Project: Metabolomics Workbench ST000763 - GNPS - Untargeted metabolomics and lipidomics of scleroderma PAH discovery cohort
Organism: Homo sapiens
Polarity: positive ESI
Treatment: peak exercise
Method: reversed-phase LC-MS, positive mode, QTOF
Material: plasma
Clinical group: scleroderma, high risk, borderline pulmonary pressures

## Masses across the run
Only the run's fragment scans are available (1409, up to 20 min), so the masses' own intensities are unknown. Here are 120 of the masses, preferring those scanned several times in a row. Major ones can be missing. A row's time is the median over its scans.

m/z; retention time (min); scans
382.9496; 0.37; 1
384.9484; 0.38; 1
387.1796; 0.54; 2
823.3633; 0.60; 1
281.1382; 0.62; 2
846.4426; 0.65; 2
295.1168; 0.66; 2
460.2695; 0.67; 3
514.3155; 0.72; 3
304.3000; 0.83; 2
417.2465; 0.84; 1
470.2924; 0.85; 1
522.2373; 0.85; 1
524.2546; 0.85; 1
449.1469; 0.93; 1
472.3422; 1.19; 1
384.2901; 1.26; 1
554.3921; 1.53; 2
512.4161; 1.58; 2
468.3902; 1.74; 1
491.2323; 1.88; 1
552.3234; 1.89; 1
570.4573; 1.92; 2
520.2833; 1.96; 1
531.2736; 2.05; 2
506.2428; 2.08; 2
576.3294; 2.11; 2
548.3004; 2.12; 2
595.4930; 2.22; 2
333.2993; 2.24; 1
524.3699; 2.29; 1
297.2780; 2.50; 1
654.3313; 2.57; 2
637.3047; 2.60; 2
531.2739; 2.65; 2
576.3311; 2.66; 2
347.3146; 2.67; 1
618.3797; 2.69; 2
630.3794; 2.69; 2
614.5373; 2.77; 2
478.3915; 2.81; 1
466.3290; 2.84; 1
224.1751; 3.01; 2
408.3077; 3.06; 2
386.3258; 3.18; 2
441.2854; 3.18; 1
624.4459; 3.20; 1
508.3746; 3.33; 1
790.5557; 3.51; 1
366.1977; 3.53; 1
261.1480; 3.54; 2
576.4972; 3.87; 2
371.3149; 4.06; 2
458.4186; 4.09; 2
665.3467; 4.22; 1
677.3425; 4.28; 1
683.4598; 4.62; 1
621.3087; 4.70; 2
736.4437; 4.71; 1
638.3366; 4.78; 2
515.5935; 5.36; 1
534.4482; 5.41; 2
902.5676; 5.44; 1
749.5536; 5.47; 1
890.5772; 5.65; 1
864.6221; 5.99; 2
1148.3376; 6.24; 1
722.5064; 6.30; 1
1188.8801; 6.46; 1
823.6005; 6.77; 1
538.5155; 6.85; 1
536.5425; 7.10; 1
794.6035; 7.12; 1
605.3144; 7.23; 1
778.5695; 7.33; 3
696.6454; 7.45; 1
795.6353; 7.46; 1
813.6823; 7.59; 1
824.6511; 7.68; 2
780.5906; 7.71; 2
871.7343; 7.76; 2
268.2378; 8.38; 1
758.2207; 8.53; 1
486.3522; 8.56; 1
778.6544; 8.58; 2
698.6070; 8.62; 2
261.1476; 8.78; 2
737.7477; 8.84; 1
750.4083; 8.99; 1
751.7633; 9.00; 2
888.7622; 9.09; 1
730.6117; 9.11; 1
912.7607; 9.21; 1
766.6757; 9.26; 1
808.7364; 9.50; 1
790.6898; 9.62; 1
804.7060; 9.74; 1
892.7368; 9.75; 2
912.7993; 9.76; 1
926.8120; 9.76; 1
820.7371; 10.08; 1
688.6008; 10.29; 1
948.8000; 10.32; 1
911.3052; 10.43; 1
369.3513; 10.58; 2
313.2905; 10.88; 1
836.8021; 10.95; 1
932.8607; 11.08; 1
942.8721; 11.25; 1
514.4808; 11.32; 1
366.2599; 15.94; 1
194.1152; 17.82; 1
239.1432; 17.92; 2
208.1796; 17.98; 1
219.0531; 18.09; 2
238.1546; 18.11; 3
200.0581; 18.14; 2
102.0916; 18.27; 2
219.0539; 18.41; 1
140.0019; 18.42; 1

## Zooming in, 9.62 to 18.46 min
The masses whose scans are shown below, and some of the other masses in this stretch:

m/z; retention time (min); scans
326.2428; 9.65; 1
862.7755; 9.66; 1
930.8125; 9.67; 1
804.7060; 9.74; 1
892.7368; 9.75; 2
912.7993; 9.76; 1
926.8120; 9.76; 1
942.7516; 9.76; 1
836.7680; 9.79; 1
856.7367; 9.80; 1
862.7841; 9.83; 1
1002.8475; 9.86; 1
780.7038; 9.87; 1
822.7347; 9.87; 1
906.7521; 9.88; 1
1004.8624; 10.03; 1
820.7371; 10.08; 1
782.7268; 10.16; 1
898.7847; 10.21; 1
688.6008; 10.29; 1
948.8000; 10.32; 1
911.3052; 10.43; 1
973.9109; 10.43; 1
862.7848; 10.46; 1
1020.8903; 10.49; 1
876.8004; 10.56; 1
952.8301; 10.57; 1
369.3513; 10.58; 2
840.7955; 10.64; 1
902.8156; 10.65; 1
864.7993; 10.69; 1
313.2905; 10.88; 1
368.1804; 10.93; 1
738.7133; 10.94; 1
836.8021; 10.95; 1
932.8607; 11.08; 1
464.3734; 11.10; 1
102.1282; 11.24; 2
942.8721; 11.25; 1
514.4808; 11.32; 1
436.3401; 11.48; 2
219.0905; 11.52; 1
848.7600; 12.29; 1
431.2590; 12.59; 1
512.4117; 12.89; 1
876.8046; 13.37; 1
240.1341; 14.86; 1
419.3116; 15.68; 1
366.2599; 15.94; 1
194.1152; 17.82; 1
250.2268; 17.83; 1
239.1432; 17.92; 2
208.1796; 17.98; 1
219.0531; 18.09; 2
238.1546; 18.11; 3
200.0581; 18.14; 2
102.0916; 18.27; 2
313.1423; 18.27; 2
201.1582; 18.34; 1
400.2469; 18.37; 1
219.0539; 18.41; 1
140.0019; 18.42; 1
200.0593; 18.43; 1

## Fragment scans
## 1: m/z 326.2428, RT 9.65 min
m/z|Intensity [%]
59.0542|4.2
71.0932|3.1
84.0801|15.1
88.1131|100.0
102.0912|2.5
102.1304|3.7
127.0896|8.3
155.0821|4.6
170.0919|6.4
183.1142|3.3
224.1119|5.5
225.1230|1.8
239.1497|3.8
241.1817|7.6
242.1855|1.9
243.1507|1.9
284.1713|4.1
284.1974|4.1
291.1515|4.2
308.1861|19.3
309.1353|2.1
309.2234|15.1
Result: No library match. Candidate ion formulas, none certain: C17H32N3O3+, score 0.15. By mass alone: 170.0919 C7H12N3O2+, 88.1131 C5H14N+, 84.0801 C5H10N+.

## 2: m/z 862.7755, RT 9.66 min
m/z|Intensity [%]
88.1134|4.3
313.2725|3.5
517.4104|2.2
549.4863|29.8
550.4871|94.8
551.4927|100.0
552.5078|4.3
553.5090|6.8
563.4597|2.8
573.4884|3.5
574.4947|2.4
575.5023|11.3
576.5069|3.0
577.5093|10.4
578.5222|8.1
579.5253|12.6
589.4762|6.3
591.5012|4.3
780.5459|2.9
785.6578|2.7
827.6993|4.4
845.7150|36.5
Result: Tentative composition C54H102NO6+. What was isolated is the M+2 isotope of that ion. Estimated probability 0.59.

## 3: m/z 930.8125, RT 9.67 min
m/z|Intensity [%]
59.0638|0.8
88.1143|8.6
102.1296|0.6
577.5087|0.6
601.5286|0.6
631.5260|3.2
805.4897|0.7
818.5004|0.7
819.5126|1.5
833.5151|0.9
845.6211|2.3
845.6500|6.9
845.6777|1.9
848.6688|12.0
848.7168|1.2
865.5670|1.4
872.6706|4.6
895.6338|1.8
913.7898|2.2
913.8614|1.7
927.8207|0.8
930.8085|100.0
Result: Tentative composition C58H108NO7+. This ion alone may not settle the call.

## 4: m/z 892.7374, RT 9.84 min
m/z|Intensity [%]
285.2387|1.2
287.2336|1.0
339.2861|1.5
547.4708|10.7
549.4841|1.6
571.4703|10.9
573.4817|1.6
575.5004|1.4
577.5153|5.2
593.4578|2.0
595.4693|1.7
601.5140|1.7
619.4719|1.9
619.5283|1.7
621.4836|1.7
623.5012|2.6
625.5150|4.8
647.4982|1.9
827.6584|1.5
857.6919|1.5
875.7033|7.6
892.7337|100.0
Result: The ion is C57H98NO6+.

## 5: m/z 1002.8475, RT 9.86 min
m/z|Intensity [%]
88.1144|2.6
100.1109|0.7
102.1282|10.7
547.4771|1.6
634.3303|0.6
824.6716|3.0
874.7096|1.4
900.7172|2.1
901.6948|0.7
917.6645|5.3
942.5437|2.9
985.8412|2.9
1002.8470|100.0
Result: Tentative composition C65H112NO6+. Estimated probability 0.73.
Peak formulas, by exact mass:
1002.8470: C65H112NO6+ (precursor)
985.8412: C65H111NO5+•
900.7172: C59H96O6+•
874.7096: C57H94O6+•

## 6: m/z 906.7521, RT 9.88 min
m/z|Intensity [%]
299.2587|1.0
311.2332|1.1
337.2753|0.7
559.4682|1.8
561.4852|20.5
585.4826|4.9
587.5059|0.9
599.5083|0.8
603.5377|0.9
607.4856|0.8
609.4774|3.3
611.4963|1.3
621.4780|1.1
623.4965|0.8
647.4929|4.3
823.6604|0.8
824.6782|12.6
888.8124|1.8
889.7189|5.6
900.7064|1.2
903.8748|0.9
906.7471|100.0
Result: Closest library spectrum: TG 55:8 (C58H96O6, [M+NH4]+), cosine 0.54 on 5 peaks; too weak to name it. No confident formula.

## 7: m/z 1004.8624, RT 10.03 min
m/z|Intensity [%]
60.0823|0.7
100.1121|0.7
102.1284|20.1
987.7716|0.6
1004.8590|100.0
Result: The ion is C65H114NO6+. Estimated probability 0.92.

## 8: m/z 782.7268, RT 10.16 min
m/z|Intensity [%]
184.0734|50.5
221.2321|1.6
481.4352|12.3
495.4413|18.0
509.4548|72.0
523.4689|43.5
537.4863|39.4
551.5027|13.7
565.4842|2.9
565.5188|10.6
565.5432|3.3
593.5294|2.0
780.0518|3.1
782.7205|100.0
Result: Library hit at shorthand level: TG 45:0 | C48H92O6 | [M+NH4]+.
Peak formulas, by exact mass:
782.7205: C48H96NO6+ (precursor)
551.5027: C35H67O4+
509.4548: C32H61O4+
495.4413: C31H59O4+

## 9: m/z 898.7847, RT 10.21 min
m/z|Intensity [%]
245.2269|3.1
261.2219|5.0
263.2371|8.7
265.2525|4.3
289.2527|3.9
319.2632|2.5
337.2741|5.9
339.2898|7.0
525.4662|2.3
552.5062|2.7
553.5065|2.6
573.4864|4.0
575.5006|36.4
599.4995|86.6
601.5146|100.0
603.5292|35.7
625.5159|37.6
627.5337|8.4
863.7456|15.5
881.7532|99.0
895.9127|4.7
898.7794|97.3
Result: Precursor ion composition C57H104NO6+; no structure assigned.
Peak formulas, by exact mass:
898.7794: C57H104NO6+ (precursor)
863.7456: C57H99O5+ (loss of H2O + NH3)
627.5337: C41H71O4+
625.5159: C41H69O4+
575.5006: C37H67O4+
573.4864: C37H65O4+
339.2898: C21H39O3+
337.2741: C21H37O3+
265.2525: C18H33O+
263.2371: C18H31O+
261.2219: C18H29O+

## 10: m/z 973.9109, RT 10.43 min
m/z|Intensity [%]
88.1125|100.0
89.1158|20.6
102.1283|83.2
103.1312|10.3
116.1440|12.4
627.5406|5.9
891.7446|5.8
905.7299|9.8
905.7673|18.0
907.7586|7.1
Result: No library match. No confident formula. By mass alone: 116.1440 C7H18N+, 102.1283 C6H16N+, 88.1125 C5H14N+.

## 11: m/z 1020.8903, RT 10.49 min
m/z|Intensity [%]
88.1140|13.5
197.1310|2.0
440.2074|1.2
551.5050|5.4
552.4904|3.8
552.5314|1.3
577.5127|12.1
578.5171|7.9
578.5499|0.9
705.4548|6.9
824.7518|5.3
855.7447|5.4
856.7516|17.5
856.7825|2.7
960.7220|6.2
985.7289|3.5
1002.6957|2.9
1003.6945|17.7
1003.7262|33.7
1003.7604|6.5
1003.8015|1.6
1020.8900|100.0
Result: Tentative composition C66H118NO6+. This scan alone may not settle the call.

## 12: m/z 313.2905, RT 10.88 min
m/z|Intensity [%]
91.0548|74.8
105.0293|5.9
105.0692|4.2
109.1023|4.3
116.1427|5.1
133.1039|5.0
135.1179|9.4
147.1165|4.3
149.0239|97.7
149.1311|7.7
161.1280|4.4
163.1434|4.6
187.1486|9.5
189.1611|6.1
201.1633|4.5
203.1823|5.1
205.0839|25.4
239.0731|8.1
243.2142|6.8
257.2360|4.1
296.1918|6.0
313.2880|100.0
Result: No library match. No confident formula. By mass alone: 135.1179 C10H15+, 91.0548 C7H7+.

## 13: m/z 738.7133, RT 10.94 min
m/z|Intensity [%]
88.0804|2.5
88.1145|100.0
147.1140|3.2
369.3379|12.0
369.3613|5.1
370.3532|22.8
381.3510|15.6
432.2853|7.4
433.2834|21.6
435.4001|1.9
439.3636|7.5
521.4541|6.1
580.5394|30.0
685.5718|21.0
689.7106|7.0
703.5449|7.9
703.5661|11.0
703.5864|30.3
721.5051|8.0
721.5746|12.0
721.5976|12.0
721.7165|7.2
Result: Tentative composition C50H92NO2+. This scan alone may not settle the call.

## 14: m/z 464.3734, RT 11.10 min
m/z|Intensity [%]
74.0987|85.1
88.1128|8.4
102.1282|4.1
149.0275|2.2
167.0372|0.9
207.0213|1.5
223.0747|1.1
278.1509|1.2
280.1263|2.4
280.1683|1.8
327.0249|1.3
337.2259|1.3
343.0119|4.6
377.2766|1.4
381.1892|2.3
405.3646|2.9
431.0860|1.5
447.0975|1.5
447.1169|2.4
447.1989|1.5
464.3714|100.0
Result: The ion is C28H50NO4+. This scan alone may not settle the call.

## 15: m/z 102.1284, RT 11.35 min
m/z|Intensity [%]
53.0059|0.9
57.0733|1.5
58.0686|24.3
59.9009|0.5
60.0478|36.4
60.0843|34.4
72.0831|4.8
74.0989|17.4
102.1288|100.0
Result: Tentative composition C6H16N+. Much of the strong signal is not assigned to this ion.

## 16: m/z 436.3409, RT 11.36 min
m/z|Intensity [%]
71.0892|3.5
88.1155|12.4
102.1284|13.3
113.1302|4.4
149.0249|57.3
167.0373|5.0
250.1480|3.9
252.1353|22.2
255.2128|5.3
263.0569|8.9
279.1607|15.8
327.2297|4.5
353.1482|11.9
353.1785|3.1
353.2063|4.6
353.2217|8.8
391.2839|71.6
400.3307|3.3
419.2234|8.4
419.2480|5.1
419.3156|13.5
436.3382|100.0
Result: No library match. No confident formula. Losses from the precursor: NH3 to 419.3156, C2H7N to 391.2839. By mass alone: 102.1284 C6H16N+.

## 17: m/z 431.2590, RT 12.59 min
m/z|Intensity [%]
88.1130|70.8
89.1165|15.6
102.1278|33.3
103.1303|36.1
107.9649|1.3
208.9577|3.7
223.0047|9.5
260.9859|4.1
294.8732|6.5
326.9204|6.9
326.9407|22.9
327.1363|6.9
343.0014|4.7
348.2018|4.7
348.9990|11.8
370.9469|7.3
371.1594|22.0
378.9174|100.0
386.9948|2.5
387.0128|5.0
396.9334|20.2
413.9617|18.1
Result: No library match. No confident formula. By mass alone: 102.1278 C6H16N+, 88.1130 C5H14N+.

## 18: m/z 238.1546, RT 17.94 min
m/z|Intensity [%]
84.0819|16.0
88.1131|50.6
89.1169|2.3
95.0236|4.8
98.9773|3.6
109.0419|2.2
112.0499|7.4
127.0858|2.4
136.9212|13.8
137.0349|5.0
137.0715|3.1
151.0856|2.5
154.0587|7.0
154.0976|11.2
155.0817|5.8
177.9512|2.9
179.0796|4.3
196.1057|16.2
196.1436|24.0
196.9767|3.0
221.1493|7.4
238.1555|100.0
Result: Tentative composition C12H20N3O2+. This ion alone may not settle the call. Estimated probability 0.84.
Peak formulas, by exact mass:
238.1555: C12H20N3O2+ (precursor)
196.1436: C10H18N3O+ (loss of C2H2O)
155.0817: C7H11N2O2+ (loss of C5H9N)
154.0976: C7H12N3O+ (loss of C5H8O)
137.0715: C7H9N2O+
137.0349: C6H5N2O2+
127.0858: C6H11N2O+
112.0499: C4H6N3O+
95.0236: C4H3N2O+
88.1131: C5H14N+

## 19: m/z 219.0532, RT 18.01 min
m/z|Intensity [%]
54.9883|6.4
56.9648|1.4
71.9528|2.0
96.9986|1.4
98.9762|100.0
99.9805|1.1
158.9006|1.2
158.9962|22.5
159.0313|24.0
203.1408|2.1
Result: Likely metal adduct ion. Estimated probability 0.60.

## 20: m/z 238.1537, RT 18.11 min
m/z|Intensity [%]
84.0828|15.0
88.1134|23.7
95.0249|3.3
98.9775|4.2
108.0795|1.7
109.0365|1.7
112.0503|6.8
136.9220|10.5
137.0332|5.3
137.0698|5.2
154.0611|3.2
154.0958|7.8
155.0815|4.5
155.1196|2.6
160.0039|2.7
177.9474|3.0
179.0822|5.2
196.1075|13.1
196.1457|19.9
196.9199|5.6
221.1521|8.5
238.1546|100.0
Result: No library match. No confident formula. Losses from the precursor: C3H6 to 196.1075. By mass alone: 154.0611 C6H8N3O2+, 112.0503 C4H6N3O+.

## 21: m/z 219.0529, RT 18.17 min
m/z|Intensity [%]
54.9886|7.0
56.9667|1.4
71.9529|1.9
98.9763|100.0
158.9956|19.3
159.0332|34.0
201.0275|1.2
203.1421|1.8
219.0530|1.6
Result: Likely metal adduct ion. Estimated probability 0.60.

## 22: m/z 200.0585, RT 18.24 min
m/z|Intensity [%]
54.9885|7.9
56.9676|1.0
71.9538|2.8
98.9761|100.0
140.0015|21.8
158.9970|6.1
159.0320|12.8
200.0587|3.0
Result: Likely calcium adduct ion: CaC7H14NO3+. Estimated probability 0.58.

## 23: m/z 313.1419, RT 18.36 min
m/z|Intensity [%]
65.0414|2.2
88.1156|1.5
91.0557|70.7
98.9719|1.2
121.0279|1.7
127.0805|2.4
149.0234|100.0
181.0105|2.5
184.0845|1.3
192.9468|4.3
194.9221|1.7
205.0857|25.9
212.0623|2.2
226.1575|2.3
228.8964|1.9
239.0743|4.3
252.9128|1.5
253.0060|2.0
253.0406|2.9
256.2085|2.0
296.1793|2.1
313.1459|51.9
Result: [M+H]+ of C19H20O4; probably Benzyl butyl phthalate, CCCCOC(=O)c1ccccc1C(=O)OCc1ccccc1 or a near isomer. This scan alone may not settle the call. Estimated probability 0.74.
Peak formulas, by exact mass:
313.1459: C19H21O4+ (precursor)
205.0857: C12H13O3+
149.0234: C8H5O3+

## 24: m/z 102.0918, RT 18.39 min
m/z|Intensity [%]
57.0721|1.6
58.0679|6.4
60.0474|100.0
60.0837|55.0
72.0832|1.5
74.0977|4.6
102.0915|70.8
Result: Tentative composition C5H12NO+.

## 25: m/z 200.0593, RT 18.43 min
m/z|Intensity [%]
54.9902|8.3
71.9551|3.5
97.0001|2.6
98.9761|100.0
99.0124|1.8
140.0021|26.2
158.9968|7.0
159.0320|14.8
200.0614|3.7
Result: Likely calcium adduct ion: CaC7H14NO3+. Estimated probability 0.58.

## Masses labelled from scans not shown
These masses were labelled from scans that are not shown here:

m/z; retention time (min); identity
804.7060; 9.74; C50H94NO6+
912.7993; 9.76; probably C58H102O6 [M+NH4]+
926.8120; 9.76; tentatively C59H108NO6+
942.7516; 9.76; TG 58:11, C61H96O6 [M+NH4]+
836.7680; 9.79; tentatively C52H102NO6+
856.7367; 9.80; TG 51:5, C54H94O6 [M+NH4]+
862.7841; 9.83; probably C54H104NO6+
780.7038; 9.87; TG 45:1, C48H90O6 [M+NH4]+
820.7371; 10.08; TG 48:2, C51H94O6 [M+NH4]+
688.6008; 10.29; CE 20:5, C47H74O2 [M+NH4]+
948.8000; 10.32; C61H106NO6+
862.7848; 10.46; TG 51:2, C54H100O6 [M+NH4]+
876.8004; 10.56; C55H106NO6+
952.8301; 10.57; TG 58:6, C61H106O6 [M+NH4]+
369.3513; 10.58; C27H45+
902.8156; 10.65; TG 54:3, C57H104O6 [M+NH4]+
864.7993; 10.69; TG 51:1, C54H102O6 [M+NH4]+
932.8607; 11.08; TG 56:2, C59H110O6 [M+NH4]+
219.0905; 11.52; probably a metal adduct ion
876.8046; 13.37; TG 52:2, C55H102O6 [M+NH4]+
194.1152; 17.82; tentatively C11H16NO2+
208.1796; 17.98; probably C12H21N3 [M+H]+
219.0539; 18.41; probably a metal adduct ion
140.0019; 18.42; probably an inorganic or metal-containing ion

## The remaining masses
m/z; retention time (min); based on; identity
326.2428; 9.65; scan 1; no label
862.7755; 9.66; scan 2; perhaps an isotope peak of C54H102NO6+
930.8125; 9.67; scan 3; tentatively C58H108NO7+
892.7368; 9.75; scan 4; probably C57H98NO6+
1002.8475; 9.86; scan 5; tentatively C65H112NO6+
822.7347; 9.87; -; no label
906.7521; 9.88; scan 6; no label
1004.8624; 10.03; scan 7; C65H114NO6+
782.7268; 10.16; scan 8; putatively TG 45:0, C48H92O6 [M+NH4]+
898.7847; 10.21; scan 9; C57H104NO6+
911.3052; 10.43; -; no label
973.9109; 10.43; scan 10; no label
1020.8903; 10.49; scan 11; tentatively C66H118NO6+
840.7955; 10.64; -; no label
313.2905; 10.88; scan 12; no label
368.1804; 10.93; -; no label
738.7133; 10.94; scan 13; tentatively C50H92NO2+
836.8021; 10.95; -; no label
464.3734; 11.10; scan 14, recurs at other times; probably C28H50NO4+ (perhaps background, or a peak's tail)
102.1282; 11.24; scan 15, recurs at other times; tentatively C6H16N+ (the spectrum may be mixed) (perhaps background, or a peak's tail)
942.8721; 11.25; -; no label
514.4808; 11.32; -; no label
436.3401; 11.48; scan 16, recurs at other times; no label (perhaps background, or a peak's tail)
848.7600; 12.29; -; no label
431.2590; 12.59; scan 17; no label
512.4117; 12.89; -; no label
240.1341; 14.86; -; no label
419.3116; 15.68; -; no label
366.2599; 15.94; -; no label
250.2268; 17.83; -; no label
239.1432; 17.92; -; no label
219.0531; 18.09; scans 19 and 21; probably a metal adduct ion
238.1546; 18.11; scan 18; tentatively C12H20N3O2+
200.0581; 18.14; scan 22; probably a calcium adduct ion
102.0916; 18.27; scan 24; tentatively C5H12NO+
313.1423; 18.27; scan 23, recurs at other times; likely Benzyl butyl phthalate or an isomer, C19H20O4 [M+H]+, usually a lab contaminant (perhaps background, or a peak's tail)
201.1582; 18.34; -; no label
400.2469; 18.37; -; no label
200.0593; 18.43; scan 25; probably a calcium adduct ion